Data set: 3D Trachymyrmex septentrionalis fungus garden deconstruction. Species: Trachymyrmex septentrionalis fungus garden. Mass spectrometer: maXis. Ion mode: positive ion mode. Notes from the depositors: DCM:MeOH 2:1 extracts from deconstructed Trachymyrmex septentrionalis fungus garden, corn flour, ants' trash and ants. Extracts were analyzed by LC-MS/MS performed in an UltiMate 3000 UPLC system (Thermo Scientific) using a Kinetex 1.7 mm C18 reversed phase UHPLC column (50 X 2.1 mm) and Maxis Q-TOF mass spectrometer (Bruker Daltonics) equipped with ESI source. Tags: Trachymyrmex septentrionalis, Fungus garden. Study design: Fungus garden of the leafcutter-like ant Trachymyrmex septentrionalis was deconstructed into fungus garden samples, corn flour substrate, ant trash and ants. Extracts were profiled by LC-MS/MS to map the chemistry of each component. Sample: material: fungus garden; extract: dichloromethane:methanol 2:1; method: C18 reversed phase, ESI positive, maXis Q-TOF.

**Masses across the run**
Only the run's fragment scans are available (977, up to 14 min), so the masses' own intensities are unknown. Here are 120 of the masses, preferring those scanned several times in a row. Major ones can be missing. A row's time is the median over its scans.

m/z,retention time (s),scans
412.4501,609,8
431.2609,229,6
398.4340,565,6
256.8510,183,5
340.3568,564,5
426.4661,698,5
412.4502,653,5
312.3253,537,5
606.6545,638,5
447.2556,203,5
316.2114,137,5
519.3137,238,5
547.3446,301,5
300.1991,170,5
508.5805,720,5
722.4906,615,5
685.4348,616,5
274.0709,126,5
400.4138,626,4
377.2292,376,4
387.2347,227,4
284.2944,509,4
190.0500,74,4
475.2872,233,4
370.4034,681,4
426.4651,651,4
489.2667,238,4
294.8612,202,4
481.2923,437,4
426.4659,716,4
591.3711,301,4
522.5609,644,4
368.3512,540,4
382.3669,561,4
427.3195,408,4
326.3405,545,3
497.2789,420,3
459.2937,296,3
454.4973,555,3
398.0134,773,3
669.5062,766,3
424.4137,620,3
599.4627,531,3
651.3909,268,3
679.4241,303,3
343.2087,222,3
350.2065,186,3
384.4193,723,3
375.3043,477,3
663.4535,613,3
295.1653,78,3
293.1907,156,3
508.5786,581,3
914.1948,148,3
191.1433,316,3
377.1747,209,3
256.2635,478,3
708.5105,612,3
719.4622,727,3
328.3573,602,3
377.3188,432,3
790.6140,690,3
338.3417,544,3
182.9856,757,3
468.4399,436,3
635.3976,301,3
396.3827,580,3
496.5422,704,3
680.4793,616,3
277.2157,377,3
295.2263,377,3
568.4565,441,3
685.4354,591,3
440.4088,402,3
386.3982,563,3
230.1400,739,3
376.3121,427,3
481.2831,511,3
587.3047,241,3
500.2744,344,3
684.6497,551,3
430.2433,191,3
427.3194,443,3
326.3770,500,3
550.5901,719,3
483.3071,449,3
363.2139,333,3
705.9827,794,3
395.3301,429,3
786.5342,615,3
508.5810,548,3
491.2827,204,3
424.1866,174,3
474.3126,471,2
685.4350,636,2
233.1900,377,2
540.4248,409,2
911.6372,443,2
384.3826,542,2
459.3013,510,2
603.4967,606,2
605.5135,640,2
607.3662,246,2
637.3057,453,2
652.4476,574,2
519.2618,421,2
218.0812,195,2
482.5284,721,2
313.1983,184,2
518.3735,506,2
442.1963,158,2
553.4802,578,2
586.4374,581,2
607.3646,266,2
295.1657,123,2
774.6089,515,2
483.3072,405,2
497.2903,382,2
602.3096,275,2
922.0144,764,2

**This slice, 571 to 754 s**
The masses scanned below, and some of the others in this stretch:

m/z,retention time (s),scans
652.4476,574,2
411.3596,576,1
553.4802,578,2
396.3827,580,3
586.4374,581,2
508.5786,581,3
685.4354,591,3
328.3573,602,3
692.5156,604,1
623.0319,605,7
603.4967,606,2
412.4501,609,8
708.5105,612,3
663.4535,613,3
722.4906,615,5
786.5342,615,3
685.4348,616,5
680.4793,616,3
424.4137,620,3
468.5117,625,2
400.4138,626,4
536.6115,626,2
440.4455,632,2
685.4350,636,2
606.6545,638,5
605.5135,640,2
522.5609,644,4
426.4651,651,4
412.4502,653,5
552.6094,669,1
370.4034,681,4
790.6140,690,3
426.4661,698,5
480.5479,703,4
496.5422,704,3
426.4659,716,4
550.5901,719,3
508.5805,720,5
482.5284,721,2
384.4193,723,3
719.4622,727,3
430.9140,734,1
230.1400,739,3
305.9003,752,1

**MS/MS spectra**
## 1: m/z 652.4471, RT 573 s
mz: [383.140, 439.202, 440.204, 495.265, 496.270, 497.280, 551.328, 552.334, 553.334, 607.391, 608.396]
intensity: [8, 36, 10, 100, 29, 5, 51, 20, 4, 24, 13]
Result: Losses from the precursor: C2H7N to 607.391. Formula candidates: C33H66NO9S+, score 0.09.

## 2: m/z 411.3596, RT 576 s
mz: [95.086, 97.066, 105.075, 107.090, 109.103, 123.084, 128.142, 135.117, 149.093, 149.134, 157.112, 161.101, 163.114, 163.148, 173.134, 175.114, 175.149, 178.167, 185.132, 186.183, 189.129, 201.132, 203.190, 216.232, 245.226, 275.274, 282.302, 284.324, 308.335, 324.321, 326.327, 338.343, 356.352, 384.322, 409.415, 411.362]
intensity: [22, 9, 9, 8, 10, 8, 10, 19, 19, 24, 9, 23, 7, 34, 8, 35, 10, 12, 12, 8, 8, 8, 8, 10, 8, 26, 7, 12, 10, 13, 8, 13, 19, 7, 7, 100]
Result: Ion formula probably C29H47O+. This scan alone may not settle the call.

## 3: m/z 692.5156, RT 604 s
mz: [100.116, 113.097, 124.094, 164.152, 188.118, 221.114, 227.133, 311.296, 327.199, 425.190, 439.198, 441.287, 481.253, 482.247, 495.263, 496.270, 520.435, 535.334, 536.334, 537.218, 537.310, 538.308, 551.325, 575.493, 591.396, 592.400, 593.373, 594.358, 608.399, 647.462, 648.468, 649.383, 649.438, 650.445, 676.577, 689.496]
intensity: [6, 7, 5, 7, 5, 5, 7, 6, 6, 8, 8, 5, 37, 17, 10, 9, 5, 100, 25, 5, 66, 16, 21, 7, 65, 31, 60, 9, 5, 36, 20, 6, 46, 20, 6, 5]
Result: Losses from the precursor: C2H7N to 647.462. By mass alone: 113.097 C7H13O+.

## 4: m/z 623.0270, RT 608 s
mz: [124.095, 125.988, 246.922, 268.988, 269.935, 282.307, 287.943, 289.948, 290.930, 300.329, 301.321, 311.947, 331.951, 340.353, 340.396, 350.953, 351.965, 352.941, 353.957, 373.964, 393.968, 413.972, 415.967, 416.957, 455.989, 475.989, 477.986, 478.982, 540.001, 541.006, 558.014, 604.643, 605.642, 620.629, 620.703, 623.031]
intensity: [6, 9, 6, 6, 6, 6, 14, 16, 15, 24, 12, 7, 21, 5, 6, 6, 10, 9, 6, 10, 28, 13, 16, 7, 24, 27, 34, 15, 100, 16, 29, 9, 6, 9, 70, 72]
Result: Reads as inorganic or metal-containing ion. This scan alone may not settle the call.

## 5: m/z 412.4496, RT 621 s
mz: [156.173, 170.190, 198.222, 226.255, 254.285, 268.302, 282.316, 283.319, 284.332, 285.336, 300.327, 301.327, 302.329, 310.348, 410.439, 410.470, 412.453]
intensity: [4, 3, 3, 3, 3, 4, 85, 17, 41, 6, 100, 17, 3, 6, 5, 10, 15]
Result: Ion formula probably C27H58NO+.
Peaks:
- 412.453: C27H58NO+ (precursor)
- 310.348: C21H44N+
- 300.327: C19H42NO+
- 284.332: C19H42N+
- 282.316: C19H40N+

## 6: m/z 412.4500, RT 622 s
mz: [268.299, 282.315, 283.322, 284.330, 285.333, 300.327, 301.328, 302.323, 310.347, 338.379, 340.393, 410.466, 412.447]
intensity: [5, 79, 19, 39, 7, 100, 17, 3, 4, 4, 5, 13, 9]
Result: Ion formula probably C27H58NO+.
Peaks:
- 340.393: C23H50N+
- 310.347: C21H44N+
- 300.327: C19H42NO+
- 284.330: C19H42N+
- 282.315: C19H40N+

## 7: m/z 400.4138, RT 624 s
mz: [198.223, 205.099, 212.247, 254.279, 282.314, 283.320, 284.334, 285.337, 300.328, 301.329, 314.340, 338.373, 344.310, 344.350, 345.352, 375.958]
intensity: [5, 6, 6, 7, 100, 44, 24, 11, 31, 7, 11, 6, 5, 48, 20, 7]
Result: Ion formula probably C25H54NO2+. This scan alone may not settle the call.

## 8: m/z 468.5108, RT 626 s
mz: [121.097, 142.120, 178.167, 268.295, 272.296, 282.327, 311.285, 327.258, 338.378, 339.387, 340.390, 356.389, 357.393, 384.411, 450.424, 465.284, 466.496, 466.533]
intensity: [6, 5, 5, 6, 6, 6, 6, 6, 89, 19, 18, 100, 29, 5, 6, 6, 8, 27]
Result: Ion formula probably C31H66NO+.
Peaks:
- 356.389: C23H50NO+
- 338.378: C23H48N+
- 272.296: C17H38NO+

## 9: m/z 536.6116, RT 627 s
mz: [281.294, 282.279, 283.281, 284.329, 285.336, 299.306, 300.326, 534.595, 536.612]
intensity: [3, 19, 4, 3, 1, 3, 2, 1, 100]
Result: Ion formula probably C37H78N+.

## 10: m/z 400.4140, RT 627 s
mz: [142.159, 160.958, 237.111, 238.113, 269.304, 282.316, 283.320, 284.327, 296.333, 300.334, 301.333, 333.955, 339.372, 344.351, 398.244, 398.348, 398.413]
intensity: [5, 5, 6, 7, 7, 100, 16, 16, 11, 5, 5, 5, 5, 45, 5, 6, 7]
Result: Ion formula C25H54NO2+; adduct and structure open. This scan alone may not settle the call.
Ranked candidates for C25H50O2 [M+NH4]+:
- Pentacosanoic acid, CCCCCCCCCCCCCCCCCCCCCCCCC(=O)O (0.13)
- Methyl tetracosanoate, CCCCCCCCCCCCCCCCCCCCCCCC(=O)OC (0.04)
- Stearyl heptanoate, CCCCCCCCCCCCCCCCCCOC(=O)CCCCCC (0.03)
- not listed (0.80)
Peaks:
- 296.333: C20H42N+
- 282.316: C19H40N+
- 142.159: C9H20N+

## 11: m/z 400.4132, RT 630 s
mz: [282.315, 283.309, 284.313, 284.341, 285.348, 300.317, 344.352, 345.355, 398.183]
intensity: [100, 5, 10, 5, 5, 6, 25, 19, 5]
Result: Ion formula probably C25H54NO2+. This scan alone may not settle the call.
Ranked candidates for C25H50O2 [M+NH4]+:
- Pentacosanoic acid, CCCCCCCCCCCCCCCCCCCCCCCCC(=O)O (0.10)
- Methyl tetracosanoate, CCCCCCCCCCCCCCCCCCCCCCCC(=O)OC (0.03)
- not listed (0.87)
Peaks:
- 344.352: C21H46NO2+
- 282.315: C19H40N+

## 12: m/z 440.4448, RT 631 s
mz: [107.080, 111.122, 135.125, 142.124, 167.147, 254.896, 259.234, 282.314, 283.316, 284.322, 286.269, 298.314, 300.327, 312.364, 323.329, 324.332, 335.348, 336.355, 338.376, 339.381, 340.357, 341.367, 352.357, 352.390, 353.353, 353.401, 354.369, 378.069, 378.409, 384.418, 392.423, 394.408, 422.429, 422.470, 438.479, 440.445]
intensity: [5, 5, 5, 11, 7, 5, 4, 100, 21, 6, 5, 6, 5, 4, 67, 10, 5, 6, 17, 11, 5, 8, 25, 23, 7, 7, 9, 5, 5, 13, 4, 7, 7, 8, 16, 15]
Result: Ion formula probably C28H58NO2+. This scan alone may not settle the call.

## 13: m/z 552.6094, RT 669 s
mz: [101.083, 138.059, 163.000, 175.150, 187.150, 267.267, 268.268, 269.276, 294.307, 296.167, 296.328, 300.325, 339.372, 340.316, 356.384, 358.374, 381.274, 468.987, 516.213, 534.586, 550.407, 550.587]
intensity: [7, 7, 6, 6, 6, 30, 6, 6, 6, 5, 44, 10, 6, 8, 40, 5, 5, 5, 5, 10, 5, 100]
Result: Ion formula probably C37H78NO+. This scan alone may not settle the call.

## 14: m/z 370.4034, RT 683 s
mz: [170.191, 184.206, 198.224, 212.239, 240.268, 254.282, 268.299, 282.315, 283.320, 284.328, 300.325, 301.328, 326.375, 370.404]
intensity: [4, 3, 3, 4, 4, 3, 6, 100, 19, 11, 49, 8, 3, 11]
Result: Ion formula C24H52NO+; adduct and structure open.
Peaks:
- 370.404: C24H52NO+ (precursor)
- 300.325: C19H42NO+
- 282.315: C19H40N+
- 268.299: C18H38N+
- 212.239: C14H30N+

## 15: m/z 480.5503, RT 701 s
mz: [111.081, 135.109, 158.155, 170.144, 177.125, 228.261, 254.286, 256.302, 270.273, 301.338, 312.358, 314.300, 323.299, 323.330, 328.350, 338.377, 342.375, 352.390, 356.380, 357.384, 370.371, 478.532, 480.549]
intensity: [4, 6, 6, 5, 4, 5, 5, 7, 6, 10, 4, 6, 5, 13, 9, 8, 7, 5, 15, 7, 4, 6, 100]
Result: Ion formula probably C33H70N+. This scan alone may not settle the call.

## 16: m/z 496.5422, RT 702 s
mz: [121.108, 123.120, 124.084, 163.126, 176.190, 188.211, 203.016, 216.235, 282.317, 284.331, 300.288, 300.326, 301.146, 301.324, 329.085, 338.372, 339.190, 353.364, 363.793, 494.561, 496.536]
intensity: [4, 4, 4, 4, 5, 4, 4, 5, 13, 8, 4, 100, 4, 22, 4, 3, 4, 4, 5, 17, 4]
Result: Ion formula C33H70NO+; adduct and structure open.
Peaks:
- 300.326: C19H42NO+
- 284.331: C19H42N+
- 282.317: C19H40N+

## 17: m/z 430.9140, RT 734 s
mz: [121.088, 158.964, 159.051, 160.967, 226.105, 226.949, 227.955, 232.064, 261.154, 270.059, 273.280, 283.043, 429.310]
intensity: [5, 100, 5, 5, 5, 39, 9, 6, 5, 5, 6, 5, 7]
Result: Reads as salt cluster ion.

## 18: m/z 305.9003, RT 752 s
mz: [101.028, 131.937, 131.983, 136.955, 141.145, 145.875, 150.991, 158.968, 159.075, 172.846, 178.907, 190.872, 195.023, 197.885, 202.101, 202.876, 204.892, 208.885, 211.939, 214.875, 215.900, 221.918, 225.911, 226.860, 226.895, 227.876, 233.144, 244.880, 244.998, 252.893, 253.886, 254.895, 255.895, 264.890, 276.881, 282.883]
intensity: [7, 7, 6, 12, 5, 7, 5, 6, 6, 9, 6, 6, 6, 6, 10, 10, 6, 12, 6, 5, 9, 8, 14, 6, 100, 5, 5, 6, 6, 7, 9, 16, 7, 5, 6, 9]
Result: Ion formula probably C4H6BrNO8P+.

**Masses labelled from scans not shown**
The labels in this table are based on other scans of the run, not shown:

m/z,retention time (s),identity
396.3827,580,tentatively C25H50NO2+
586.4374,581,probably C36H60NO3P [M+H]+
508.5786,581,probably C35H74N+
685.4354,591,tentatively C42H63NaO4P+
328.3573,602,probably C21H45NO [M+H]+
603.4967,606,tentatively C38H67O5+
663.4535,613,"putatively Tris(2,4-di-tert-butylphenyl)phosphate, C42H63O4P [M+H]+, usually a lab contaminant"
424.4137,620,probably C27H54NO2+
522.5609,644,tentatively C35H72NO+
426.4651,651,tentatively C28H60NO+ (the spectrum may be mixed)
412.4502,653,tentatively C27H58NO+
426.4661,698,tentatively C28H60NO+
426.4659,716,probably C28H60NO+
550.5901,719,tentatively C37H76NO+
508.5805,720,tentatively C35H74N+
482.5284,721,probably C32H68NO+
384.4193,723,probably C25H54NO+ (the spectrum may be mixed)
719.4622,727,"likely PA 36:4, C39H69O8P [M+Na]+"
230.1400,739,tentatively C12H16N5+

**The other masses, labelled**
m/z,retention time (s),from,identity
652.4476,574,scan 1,unknown
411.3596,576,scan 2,tentatively C29H47O+
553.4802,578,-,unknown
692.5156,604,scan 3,unknown
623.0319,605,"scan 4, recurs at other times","probably an inorganic or metal-containing ion (perhaps background, or a peak's tail)"
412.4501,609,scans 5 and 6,tentatively C27H58NO+
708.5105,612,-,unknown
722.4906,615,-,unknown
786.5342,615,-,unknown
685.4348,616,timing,"probably [M+Na]+ of the molecule that gives 663.4535 (putatively Tris(2,4-di-tert-butylphenyl)phosphate), usually a lab contaminant"
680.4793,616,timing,"probably [M+NH4]+ of the molecule that gives 663.4535 (putatively Tris(2,4-di-tert-butylphenyl)phosphate), usually a lab contaminant"
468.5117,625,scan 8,tentatively C31H66NO+
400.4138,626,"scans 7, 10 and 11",tentatively C25H54NO2+
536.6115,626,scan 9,tentatively C37H78N+
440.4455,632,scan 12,tentatively C28H58NO2+
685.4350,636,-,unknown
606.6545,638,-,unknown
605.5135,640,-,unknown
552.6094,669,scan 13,tentatively C37H78NO+
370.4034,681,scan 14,C24H52NO+
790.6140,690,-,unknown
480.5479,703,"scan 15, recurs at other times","tentatively C33H70N+ (perhaps background, or a peak's tail)"
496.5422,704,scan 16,C33H70NO+
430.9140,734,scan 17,probably a salt cluster ion
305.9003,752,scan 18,tentatively C4H6BrNO8P+

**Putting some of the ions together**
- At 613 s, 3 masses probably come from one molecule, putatively Tris(2,4-di-tert-butylphenyl)phosphate (C42H63O4P), usually a lab contaminant: 663.4535 [M+H]+, 685.4348 [M+Na]+ and 680.4793 [M+NH4]+.